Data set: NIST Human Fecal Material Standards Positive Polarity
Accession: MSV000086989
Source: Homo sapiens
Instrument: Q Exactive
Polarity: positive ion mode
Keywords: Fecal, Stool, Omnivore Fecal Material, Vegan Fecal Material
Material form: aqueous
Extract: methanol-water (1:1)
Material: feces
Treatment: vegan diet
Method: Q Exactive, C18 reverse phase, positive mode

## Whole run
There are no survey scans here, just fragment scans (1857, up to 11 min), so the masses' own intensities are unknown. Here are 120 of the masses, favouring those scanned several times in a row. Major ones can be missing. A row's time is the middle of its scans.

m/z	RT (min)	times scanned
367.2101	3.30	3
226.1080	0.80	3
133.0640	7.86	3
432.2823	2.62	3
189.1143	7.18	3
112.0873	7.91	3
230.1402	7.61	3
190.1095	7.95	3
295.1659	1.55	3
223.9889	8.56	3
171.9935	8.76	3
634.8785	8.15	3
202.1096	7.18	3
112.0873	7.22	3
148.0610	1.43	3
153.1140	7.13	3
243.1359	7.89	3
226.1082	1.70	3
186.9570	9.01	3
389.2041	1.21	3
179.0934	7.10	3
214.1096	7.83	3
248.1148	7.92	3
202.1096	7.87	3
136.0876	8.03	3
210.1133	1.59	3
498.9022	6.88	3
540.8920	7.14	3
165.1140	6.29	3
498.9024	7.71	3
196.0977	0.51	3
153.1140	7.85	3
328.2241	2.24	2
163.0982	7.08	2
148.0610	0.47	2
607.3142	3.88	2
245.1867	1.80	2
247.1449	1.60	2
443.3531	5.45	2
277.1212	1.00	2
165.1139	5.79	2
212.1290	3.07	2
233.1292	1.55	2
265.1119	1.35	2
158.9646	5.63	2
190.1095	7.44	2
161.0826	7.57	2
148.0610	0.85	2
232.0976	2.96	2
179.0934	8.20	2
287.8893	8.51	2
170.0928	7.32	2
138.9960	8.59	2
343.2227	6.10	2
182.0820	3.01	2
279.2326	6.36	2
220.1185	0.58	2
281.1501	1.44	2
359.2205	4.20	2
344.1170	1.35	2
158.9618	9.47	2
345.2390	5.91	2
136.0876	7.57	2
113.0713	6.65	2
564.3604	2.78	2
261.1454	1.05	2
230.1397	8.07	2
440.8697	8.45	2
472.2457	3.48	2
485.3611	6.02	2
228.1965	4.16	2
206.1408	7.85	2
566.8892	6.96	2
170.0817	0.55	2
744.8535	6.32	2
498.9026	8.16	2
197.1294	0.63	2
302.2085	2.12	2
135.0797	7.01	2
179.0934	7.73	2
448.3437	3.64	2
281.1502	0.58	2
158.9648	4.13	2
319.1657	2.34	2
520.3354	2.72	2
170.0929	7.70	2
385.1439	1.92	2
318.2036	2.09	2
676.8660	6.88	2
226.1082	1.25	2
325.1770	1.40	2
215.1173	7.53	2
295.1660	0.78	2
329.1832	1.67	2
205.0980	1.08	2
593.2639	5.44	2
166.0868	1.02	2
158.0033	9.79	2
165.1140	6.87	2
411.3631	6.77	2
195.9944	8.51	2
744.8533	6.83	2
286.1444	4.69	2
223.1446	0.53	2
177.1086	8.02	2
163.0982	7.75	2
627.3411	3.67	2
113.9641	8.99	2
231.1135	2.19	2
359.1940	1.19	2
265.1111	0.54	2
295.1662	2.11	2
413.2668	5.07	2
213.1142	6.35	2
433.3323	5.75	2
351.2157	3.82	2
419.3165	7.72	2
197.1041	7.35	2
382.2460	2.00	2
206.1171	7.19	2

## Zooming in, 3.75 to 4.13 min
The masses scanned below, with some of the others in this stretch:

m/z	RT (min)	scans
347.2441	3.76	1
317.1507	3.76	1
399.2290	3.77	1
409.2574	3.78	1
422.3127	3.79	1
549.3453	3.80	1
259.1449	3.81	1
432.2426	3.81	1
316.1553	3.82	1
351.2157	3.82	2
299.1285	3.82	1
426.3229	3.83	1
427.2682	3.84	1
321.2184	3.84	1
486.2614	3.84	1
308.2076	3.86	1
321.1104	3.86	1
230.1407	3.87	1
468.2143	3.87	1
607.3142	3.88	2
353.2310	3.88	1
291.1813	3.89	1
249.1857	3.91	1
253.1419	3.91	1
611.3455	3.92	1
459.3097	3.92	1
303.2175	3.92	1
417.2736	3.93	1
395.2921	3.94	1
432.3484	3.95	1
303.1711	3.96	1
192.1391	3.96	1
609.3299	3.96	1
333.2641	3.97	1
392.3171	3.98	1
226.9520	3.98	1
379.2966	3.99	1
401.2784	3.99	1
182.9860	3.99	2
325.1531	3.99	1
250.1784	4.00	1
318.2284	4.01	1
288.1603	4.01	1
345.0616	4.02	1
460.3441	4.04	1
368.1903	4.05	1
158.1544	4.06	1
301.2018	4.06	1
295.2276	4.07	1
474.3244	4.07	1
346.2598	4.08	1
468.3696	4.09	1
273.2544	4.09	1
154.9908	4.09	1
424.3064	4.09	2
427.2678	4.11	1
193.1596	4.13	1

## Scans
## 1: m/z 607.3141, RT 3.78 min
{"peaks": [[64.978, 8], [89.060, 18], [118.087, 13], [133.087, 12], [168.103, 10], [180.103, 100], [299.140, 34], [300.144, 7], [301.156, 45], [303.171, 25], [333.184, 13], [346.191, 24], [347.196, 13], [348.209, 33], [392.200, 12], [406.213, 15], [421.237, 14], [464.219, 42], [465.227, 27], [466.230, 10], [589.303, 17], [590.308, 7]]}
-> Likely formula C33H42N4O7 ([M+H]+, ion C33H43N4O7+). Class: Tetrapyrroles and derivatives.
Annotated peaks: 589.303 = C33H41N4O6+; 464.219 = C26H30N3O5+; 421.237 = C25H31N3O3+•; 406.213 = C24H28N3O3+; 392.200 = C25H28O4+•; 348.209 = C22H26N3O+; 346.191 = C22H24N3O+; 333.184 = C21H23N3O+•; 303.171 = C17H23N2O3+; 301.156 = C17H21N2O3+; 299.140 = C17H19N2O3+; 180.103 = C10H14NO2+; 168.103 = C9H14NO2+; 118.087 = C5H12NO2+

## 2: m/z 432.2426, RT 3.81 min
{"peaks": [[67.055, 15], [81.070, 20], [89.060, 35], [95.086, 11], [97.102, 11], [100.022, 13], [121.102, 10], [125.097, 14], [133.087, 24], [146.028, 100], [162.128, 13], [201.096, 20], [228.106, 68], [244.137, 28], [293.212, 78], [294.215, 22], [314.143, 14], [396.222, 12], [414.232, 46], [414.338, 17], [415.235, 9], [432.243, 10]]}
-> Likely formula C21H37NO6S ([M+H]+, ion C21H38NO6S+).
Annotated peaks: 432.243 = C21H38NO6S+ (precursor); 414.232 = C21H36NO5S+; 396.222 = C21H34NO4S+; 314.143 = C15H24NO4S+; 293.212 = C18H29O3+; 244.137 = C12H22NO2S+; 228.106 = C11H18NO2S+; 201.096 = C10H17O2S+; 162.128 = C11H16N+; 146.028 = C5H8NO2S+; 125.097 = C8H13O+; 121.102 = C9H13+; 100.022 = C4H6NS+; 97.102 = C7H13+; 95.086 = C7H11+; 81.070 = C6H9+; 67.055 = C5H7+

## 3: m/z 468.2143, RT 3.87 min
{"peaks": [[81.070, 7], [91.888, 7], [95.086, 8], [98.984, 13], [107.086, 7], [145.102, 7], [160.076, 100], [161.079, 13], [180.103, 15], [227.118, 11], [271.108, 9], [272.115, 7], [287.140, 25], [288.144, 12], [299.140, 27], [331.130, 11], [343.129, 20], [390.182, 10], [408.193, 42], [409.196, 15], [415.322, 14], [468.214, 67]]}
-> Likely formula C25H29N3O6 ([M+H]+, ion C25H30N3O6+).
Annotated peaks: 468.214 = C25H30N3O6+ (precursor); 408.193 = C23H26N3O4+; 390.182 = C23H24N3O3+; 343.129 = C18H19N2O5+; 331.130 = C17H19N2O5+; 299.140 = C17H19N2O3+; 287.140 = C16H19N2O3+; 271.108 = C15H15N2O3+; 227.118 = C14H15N2O+; 180.103 = C10H14NO2+; 160.076 = C10H10NO+; 145.102 = C11H13+; 107.086 = C8H11+; 95.086 = C7H11+; 81.070 = C6H9+

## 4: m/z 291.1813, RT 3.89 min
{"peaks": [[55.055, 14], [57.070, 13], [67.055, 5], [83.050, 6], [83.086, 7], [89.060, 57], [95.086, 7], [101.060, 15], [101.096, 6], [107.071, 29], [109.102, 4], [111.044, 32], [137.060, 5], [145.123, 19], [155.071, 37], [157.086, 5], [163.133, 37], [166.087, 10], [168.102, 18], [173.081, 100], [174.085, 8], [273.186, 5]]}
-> Likely formula C14H26O6 ([M+H]+, ion C14H27O6+).
Annotated peaks: 173.081 = C8H13O4+; 163.133 = C8H19O3+; 157.086 = C8H13O3+; 155.071 = C8H11O3+; 145.123 = C8H17O2+; 137.060 = C8H9O2+; 111.044 = C6H7O2+; 109.102 = C8H13+; 107.071 = C4H11O3+; 101.096 = C6H13O+; 101.060 = C5H9O2+; 95.086 = C7H11+; 89.060 = C4H9O2+; 83.086 = C6H11+; 83.050 = C5H7O+; 67.055 = C5H7+; 57.070 = C4H9+; 55.055 = C4H7+
Candidates for C14H26O6 [M+H]+, with the chance of each: 6-[2-(2-butoxyethoxy)ethoxy]-6-oxohexanoic acid, CCCCOCCOCCOC(=O)CCCCC(=O)O: 46%; something else: 54%

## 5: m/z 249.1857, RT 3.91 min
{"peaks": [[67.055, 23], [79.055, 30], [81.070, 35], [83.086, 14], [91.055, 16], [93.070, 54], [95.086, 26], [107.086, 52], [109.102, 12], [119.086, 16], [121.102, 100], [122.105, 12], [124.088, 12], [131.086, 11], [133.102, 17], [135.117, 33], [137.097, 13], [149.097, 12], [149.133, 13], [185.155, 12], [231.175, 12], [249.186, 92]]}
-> Ion formula C16H25O2+; adduct and structure open.
Annotated peaks: 249.186 = C16H25O2+ (precursor); 231.175 = C16H23O+; 185.155 = C11H21O2+; 149.133 = C11H17+; 149.097 = C10H13O+; 137.097 = C9H13O+; 135.117 = C10H15+; 133.102 = C10H13+; 131.086 = C10H11+; 121.102 = C9H13+; 119.086 = C9H11+; 109.102 = C8H13+; 107.086 = C8H11+; 95.086 = C7H11+; 93.070 = C7H9+; 91.055 = C7H7+; 83.086 = C6H11+; 81.070 = C6H9+; 79.055 = C6H7+; 67.055 = C5H7+

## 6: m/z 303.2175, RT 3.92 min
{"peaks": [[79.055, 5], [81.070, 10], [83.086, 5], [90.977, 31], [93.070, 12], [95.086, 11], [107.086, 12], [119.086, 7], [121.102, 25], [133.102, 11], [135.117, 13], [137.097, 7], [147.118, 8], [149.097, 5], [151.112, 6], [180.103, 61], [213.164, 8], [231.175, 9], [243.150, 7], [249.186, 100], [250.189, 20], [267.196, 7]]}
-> Likely formula C16H30O5 ([M+H]+, ion C16H31O5+).
Annotated peaks: 267.196 = C16H27O3+; 249.186 = C16H25O2+; 231.175 = C16H23O+; 213.164 = C16H21+; 151.112 = C10H15O+; 149.097 = C10H13O+; 147.118 = C11H15+; 137.097 = C9H13O+; 135.117 = C10H15+; 133.102 = C10H13+; 121.102 = C9H13+; 119.086 = C9H11+; 107.086 = C8H11+; 95.086 = C7H11+; 93.070 = C7H9+; 83.086 = C6H11+; 81.070 = C6H9+; 79.055 = C6H7+

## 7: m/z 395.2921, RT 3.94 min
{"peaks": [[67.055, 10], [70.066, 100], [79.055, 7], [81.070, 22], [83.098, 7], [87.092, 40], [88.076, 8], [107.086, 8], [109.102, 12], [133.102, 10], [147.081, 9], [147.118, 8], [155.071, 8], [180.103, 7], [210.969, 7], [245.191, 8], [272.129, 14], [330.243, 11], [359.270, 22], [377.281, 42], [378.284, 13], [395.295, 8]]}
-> Likely formula C22H38N2O4 ([M+H]+, ion C22H39N2O4+).
Annotated peaks: 395.295 = C22H39N2O4+ (precursor); 377.281 = C22H37N2O3+; 359.270 = C22H35N2O2+; 330.243 = C21H32NO2+; 245.191 = C17H25O+; 180.103 = C10H14NO2+; 155.071 = C8H11O3+; 147.118 = C11H15+; 147.081 = C10H11O+; 133.102 = C10H13+; 109.102 = C8H13+; 107.086 = C8H11+; 88.076 = C4H10NO+; 87.092 = C4H11N2+; 81.070 = C6H9+; 79.055 = C6H7+; 70.066 = C4H8N+; 67.055 = C5H7+

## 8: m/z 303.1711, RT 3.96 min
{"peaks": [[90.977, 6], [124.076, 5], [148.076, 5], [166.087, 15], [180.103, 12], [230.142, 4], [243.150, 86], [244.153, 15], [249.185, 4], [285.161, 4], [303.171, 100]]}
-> Tentatively CCC1=C(C)C(=O)NC1=Cc1[nH]c(C)c(CCC(=O)O)c1C or a related isomer (C17H22N2O3, [M+H]+). Class: Tetrapyrroles and derivatives.
Annotated peaks: 303.171 = C17H23N2O3+ (precursor); 285.161 = C17H21N2O2+; 243.150 = C15H19N2O+; 180.103 = C10H14NO2+; 166.087 = C9H12NO2+; 148.076 = C9H10NO+; 124.076 = C7H10NO+
Candidates for C17H22N2O3 [M+H]+, with the chance of each: CCC1=C(C)C(=O)NC1=Cc1[nH]c(C)c(CCC(=O)O)c1C: 29%; CCC1=C(CC)C(=Cc2[nH]cc(CCC(=O)O)c2C)NC1=O: 5%; CCC1=C(C)C(=O)NC1=Cc1cc(C)c(CCCC(=O)O)[nH]1: 4%; something else: 62%

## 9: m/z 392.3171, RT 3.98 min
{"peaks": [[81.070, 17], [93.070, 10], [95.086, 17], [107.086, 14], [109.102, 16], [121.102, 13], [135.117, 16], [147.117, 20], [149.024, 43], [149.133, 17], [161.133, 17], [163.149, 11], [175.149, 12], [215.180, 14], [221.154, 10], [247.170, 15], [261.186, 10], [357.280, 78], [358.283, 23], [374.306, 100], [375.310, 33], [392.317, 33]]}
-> Tentatively CC(CCC(=O)O)C1CCC2C3C(O)CC4CC(N)CCC4(C)C3CCC12C or a related isomer (C24H41NO3, [M+H]+). Class: Steroids and steroid derivatives.
Annotated peaks: 392.317 = C24H42NO3+ (precursor); 374.306 = C24H40NO2+; 357.280 = C24H37O2+; 261.186 = C17H25O2+; 247.170 = C16H23O2+; 221.154 = C14H21O2+; 215.180 = C16H23+; 175.149 = C13H19+; 163.149 = C12H19+; 161.133 = C12H17+; 149.133 = C11H17+; 149.024 = C8H5O3+; 147.117 = C11H15+; 135.117 = C10H15+; 121.102 = C9H13+; 109.102 = C8H13+; 107.086 = C8H11+; 95.086 = C7H11+; 93.070 = C7H9+; 81.070 = C6H9+
Candidates for C24H41NO3 [M+H]+, with the chance of each: CC(CCC(=O)O)C1CCC2C3C(O)CC4CC(N)CCC4(C)C3CCC12C: 12%; CC(CCC(=O)O)C1CCC2C3CCC4CC(N)CCC4(C)C3CC(O)C12C: 8%; something else: 80%

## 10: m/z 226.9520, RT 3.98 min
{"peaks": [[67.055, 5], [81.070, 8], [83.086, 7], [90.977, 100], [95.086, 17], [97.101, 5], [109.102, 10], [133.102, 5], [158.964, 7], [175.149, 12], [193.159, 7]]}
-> Reads as salt cluster ion.

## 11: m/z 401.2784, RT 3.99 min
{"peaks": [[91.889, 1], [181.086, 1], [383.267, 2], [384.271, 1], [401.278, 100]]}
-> Best ion formula, uncertain: C22H38N2NaO3+.
Annotated peaks: 401.278 = C22H38N2NaO3+ (precursor); 383.267 = C22H36N2NaO2+; 181.086 = C10H13O3+

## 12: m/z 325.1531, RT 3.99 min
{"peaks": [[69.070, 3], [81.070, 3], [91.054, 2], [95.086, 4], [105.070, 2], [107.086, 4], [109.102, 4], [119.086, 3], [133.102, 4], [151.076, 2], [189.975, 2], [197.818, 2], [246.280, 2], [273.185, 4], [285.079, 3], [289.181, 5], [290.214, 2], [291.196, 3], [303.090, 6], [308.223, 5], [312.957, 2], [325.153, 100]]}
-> Elutes with scan 8, and together they fit one molecule, C17H22N2O3, as [M+H]+ there and [M+Na]+ here. That would make the ion C17H22N2NaO3+.

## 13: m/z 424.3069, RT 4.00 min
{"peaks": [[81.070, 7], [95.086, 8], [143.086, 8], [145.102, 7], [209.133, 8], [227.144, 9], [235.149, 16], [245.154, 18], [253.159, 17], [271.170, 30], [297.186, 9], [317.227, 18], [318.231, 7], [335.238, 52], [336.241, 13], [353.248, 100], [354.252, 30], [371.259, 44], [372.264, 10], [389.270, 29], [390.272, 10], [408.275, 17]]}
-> [M+NH4]+ of C24H38O5; best candidate, uncertain: 7-Ketodeoxycholic acid, CC(CCC(=O)O)C1CCC2C3C(=O)CC4CC(O)CCC4(C)C3CC(O)C12C.
Annotated peaks: 408.275 = C23H38NO5+; 389.270 = C24H37O4+; 371.259 = C24H35O3+; 353.248 = C24H33O2+; 335.238 = C24H31O+; 227.144 = C16H19O+; 209.133 = C16H17+; 145.102 = C11H13+; 143.086 = C11H11+; 95.086 = C7H11+; 81.070 = C6H9+
Candidates for C24H38O5 [M+NH4]+, with the chance of each: 7-Ketodeoxycholic acid, CC(CCC(=O)O)C1CCC2C3C(=O)CC4CC(O)CCC4(C)C3CC(O)C12C: 66%; something else: 34%

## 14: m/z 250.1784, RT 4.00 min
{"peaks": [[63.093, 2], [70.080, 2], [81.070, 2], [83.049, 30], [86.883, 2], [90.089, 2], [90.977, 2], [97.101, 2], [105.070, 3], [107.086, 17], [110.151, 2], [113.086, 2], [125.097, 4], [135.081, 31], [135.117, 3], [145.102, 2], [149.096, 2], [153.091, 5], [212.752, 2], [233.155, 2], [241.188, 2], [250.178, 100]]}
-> Tentatively 13-aminotridec-8-enoic acid, NCCCCC=CCCCCCCC(=O)O or a related isomer (C13H25NO2, [M+Na]+). Class: Fatty Acyls. Another ion of the same compound would help confirm this.
Annotated peaks: 250.178 = C13H25NNaO2+ (precursor); 153.091 = C9H13O2+; 149.096 = C10H13O+; 145.102 = C11H13+; 135.117 = C10H15+; 135.081 = C9H11O+; 125.097 = C8H13O+; 107.086 = C8H11+; 105.070 = C8H9+; 97.101 = C7H13+; 83.049 = C5H7O+; 81.070 = C6H9+

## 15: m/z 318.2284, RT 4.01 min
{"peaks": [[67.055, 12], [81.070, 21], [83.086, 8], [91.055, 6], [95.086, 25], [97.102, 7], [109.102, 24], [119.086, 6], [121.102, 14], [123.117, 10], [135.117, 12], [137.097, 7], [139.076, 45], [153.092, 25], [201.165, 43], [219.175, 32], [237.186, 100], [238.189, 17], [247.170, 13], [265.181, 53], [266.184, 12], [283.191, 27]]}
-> Ion formula C16H32NO5+; adduct and structure open.
Annotated peaks: 283.191 = C16H27O4+; 265.181 = C16H25O3+; 247.170 = C16H23O2+; 237.186 = C15H25O2+; 219.175 = C15H23O+; 201.165 = C15H21+; 153.092 = C9H13O2+; 139.076 = C8H11O2+; 137.097 = C9H13O+; 135.117 = C10H15+; 123.117 = C9H15+; 121.102 = C9H13+; 119.086 = C9H11+; 109.102 = C8H13+; 97.102 = C7H13+; 95.086 = C7H11+; 91.055 = C7H7+; 83.086 = C6H11+; 81.070 = C6H9+; 67.055 = C5H7+

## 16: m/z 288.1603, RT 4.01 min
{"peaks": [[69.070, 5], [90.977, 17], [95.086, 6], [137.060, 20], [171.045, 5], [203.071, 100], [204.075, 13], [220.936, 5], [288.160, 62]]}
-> Ion formula C17H22NO3+; adduct and structure open. Class: Phenols.
Annotated peaks: 288.160 = C17H22NO3+ (precursor); 203.071 = C12H11O3+; 171.045 = C11H7O2+; 137.060 = C8H9O2+; 95.086 = C7H11+; 69.070 = C5H9+

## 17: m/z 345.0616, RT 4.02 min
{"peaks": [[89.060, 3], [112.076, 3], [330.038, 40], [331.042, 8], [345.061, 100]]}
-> Likely formula C17H12O8 ([M+H]+, ion C17H13O8+).
Annotated peaks: 345.061 = C17H13O8+ (precursor); 330.038 = C16H10O8+•

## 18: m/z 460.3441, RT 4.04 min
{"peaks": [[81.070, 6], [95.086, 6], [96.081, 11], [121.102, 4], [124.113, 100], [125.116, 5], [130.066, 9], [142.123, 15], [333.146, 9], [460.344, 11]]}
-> Precursor ion composition C28H46NO4+; no structure assigned.
Annotated peaks: 460.344 = C28H46NO4+ (precursor); 142.123 = C8H16NO+; 130.066 = C9H8N+; 124.113 = C8H14N+; 121.102 = C9H13+; 96.081 = C6H10N+; 95.086 = C7H11+; 81.070 = C6H9+

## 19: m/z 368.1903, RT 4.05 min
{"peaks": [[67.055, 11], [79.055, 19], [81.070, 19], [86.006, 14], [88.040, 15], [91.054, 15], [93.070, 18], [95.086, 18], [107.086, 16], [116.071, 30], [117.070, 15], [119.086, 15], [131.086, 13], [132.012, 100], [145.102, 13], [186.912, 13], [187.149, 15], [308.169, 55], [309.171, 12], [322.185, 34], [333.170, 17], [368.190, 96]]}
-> Likely formula C19H29NO4S ([M+H]+, ion C19H30NO4S+).
Annotated peaks: 368.190 = C19H30NO4S+ (precursor); 322.185 = C18H28NO2S+; 308.169 = C17H26NO2S+; 187.149 = C14H19+; 145.102 = C11H13+; 132.012 = C4H6NO2S+; 131.086 = C10H11+; 119.086 = C9H11+; 117.070 = C9H9+; 116.071 = C5H10NO2+; 107.086 = C8H11+; 95.086 = C7H11+; 93.070 = C7H9+; 91.054 = C7H7+; 88.040 = C3H6NO2+; 86.006 = C3H4NS+; 81.070 = C6H9+; 79.055 = C6H7+; 67.055 = C5H7+

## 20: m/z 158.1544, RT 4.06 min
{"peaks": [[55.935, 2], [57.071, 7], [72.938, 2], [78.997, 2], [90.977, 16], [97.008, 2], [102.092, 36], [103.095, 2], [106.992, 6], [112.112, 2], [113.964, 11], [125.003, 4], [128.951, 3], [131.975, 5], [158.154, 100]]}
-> Likely formula C9H19NO ([M+H]+, ion C9H20NO+).
Annotated peaks: 158.154 = C9H20NO+ (precursor); 112.112 = C7H14N+; 102.092 = C5H12NO+; 57.071 = C4H9+
Candidates for C9H19NO [M+H]+, with the chance of each: N-(2-methylpropyl)pentanamide, CCCCC(=O)NCC(C)C: 11%; 3-methyl-N-(2-methylpropyl)butanamide, CC(C)CNC(=O)CC(C)C: 8%; N,N-dibutylformamide, CCCCN(C=O)CCCC: 4%; something else: 77%

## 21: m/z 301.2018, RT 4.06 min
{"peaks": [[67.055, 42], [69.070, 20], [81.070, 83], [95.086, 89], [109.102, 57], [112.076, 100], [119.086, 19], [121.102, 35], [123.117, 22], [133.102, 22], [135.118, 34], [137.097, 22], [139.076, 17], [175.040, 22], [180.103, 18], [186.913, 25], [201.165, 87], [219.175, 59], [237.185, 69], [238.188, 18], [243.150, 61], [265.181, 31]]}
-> Losses from the precursor: 2 H2O to 265.181, CH2O2 + H2O to 237.185. Fragments with one fitting formula: 139.076 C8H11O2+, 137.097 C9H13O+, 135.118 C10H15+, 123.117 C9H15+, 121.102 C9H13+, 112.076 C6H10NO+, 109.102 C8H13+, 95.086 C7H11+, 81.070 C6H9+, 69.070 C5H9+, 67.055 C5H7+.

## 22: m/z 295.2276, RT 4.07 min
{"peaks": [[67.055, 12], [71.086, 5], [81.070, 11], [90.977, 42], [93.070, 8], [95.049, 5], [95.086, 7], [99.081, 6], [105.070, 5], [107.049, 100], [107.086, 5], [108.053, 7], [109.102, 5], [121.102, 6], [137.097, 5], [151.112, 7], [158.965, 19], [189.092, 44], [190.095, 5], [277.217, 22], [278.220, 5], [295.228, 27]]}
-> Ion formula C18H31O3+; adduct and structure open.
Annotated peaks: 295.228 = C18H31O3+ (precursor); 277.217 = C18H29O2+; 151.112 = C10H15O+; 137.097 = C9H13O+; 121.102 = C9H13+; 109.102 = C8H13+; 107.086 = C8H11+; 107.049 = C7H7O+; 105.070 = C8H9+; 99.081 = C6H11O+; 95.086 = C7H11+; 95.049 = C6H7O+; 93.070 = C7H9+; 81.070 = C6H9+; 71.086 = C5H11+; 67.055 = C5H7+

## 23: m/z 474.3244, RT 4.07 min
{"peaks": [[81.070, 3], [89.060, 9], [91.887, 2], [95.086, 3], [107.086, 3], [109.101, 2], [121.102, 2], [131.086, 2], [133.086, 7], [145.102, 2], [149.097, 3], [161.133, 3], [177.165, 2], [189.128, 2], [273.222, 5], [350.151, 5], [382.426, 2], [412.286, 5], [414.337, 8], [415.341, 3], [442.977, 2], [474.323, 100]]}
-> Fragments with one fitting formula: 161.133 C12H17+, 149.097 C10H13O+, 145.102 C11H13+, 133.086 C6H13O3+, 131.086 C10H11+, 121.102 C9H13+, 109.101 C8H13+, 107.086 C8H11+, 95.086 C7H11+, 89.060 C4H9O2+, 81.070 C6H9+.

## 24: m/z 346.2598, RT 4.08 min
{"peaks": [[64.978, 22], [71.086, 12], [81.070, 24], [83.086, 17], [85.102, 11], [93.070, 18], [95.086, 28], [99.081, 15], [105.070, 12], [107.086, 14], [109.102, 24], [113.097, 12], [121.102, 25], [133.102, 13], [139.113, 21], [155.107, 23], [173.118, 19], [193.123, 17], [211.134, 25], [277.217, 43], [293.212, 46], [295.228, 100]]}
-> Likely formula C18H32O5 ([M+NH4]+, ion C18H36NO5+).
Annotated peaks: 293.212 = C18H29O3+; 173.118 = C9H17O3+; 155.107 = C9H15O2+; 139.113 = C9H15O+; 133.102 = C10H13+; 121.102 = C9H13+; 113.097 = C7H13O+; 109.102 = C8H13+; 107.086 = C8H11+; 105.070 = C8H9+; 99.081 = C6H11O+; 95.086 = C7H11+; 93.070 = C7H9+; 85.102 = C6H13+; 83.086 = C6H11+; 81.070 = C6H9+; 71.086 = C5H11+

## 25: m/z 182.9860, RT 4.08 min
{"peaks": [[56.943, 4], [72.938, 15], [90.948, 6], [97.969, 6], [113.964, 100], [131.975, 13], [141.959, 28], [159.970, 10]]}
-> Reads as inorganic or metal-containing ion.

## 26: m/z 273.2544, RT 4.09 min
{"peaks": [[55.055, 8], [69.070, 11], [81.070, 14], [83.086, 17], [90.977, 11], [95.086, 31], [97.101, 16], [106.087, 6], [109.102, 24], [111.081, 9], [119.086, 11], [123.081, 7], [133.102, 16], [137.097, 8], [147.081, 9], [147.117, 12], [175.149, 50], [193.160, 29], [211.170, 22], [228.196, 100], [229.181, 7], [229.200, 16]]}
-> Best ion formula, uncertain: C15H33N2O2+. This scan alone may not settle the call.
Annotated peaks: 228.196 = C13H26NO2+; 147.117 = C11H15+; 137.097 = C9H13O+; 133.102 = C10H13+; 123.081 = C8H11O+; 119.086 = C9H11+; 111.081 = C7H11O+; 109.102 = C8H13+; 106.087 = C4H12NO2+; 97.101 = C7H13+; 95.086 = C7H11+; 83.086 = C6H11+; 81.070 = C6H9+; 69.070 = C5H9+; 55.055 = C4H7+

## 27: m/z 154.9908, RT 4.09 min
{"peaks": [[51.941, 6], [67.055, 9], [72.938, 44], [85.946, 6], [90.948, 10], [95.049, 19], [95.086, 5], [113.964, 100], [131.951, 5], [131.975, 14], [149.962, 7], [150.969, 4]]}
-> Probably not a sample metabolite as such: iron adduct ion, FeC4H7N2O+.

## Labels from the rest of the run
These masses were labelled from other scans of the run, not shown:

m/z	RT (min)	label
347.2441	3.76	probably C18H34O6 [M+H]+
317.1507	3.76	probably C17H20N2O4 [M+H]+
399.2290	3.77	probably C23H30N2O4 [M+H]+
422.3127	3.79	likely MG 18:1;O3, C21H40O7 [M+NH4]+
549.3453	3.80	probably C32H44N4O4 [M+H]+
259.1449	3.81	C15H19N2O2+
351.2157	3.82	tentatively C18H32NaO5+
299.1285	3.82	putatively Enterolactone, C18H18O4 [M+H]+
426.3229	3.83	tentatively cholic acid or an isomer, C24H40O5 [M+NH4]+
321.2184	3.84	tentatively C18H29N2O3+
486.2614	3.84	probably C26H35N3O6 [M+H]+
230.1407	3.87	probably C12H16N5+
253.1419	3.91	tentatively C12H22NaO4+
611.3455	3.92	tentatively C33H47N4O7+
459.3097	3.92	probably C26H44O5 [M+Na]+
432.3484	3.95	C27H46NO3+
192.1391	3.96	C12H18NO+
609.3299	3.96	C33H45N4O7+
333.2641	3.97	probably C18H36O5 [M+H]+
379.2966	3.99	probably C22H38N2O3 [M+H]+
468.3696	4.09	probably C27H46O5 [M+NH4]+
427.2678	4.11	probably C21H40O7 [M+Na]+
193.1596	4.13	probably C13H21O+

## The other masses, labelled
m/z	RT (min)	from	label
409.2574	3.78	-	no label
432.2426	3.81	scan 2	probably C21H37NO6S [M+H]+
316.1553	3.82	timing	probably [M+NH4]+ of the molecule that gives 299.1285 (putatively Enterolactone)
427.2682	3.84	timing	probably [M+Na]+ of the molecule that gives 422.3127 (likely MG 18:1;O3)
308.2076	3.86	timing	probably [M+NH4]+ of the molecule that gives 291.1813 (C14H26O6)
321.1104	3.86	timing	probably [M+Na]+ of the molecule that gives 299.1285 (putatively Enterolactone)
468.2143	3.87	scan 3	probably C25H29N3O6 [M+H]+
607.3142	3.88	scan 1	probably C33H42N4O7 [M+H]+
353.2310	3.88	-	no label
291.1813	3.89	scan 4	probably C14H26O6 [M+H]+
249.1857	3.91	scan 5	C16H25O2+
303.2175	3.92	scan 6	probably C16H30O5 [M+H]+
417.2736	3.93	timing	probably [M+Na]+ of the molecule that gives 395.2921 (C22H38N2O4)
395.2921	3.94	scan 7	probably C22H38N2O4 [M+H]+
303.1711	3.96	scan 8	tentatively CCC1=C(C)C(=O)NC1=Cc1[nH]c(C)c(CCC(=O)O)c1C or an isomer, C17H22N2O3 [M+H]+
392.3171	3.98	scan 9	tentatively CC(CCC(=O)O)C1CCC2C3C(O)CC4CC(N)CCC4(C)C3CCC12C or an isomer, C24H41NO3 [M+H]+
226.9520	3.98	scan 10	probably a salt cluster ion
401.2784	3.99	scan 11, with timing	probably [M+Na]+ of the molecule that gives 379.2966 (C22H38N2O3)
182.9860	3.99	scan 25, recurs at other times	probably an inorganic or metal-containing ion (perhaps background, or a peak's tail)
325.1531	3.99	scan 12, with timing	probably [M+Na]+ of the molecule that gives 303.1711 (tentatively CCC1=C(C)C(=O)NC1=Cc1[nH]c(C)c(CCC(=O)O)c1C or an isomer)
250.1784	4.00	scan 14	tentatively 13-aminotridec-8-enoic acid or an isomer, C13H25NO2 [M+Na]+
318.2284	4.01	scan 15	C16H32NO5+
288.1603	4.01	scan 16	C17H22NO3+
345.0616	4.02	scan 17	probably C17H12O8 [M+H]+
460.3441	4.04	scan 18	C28H46NO4+
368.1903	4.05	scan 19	probably C19H29NO4S [M+H]+
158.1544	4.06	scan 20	probably C9H19NO [M+H]+
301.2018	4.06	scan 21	no label
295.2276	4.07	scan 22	C18H31O3+
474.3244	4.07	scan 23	no label
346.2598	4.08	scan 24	probably C18H32O5 [M+NH4]+
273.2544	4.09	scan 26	tentatively C15H33N2O2+
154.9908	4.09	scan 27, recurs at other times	probably an iron adduct ion (perhaps background, or a peak's tail)
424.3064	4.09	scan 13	tentatively 7-Ketodeoxycholic acid, C24H38O5 [M+NH4]+

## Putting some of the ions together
- At 3.79 min, 2 masses probably come from one molecule, likely MG 18:1;O3 (C21H40O7): 422.3127 [M+NH4]+ and 427.2682 [M+Na]+.
- At 3.82 min, 3 masses probably come from one molecule, putatively Enterolactone (C18H18O4): 299.1285 [M+H]+, 321.1104 [M+Na]+ and 316.1553 [M+NH4]+.
- At 3.89 min, 2 masses probably come from one molecule, C14H26O6: 291.1813 [M+H]+ and 308.2076 [M+NH4]+.
- At 3.94 min, 2 masses probably come from one molecule, C22H38N2O4: 395.2921 [M+H]+ and 417.2736 [M+Na]+.
- At 3.96 min, 2 masses probably come from one molecule, tentatively CCC1=C(C)C(=O)NC1=Cc1[nH]c(C)c(CCC(=O)O)c1C or an isomer (C17H22N2O3): 303.1711 [M+H]+ and 325.1531 [M+Na]+.
- At 3.99 min, 2 masses probably come from one molecule, C22H38N2O3: 379.2966 [M+H]+ and 401.2784 [M+Na]+.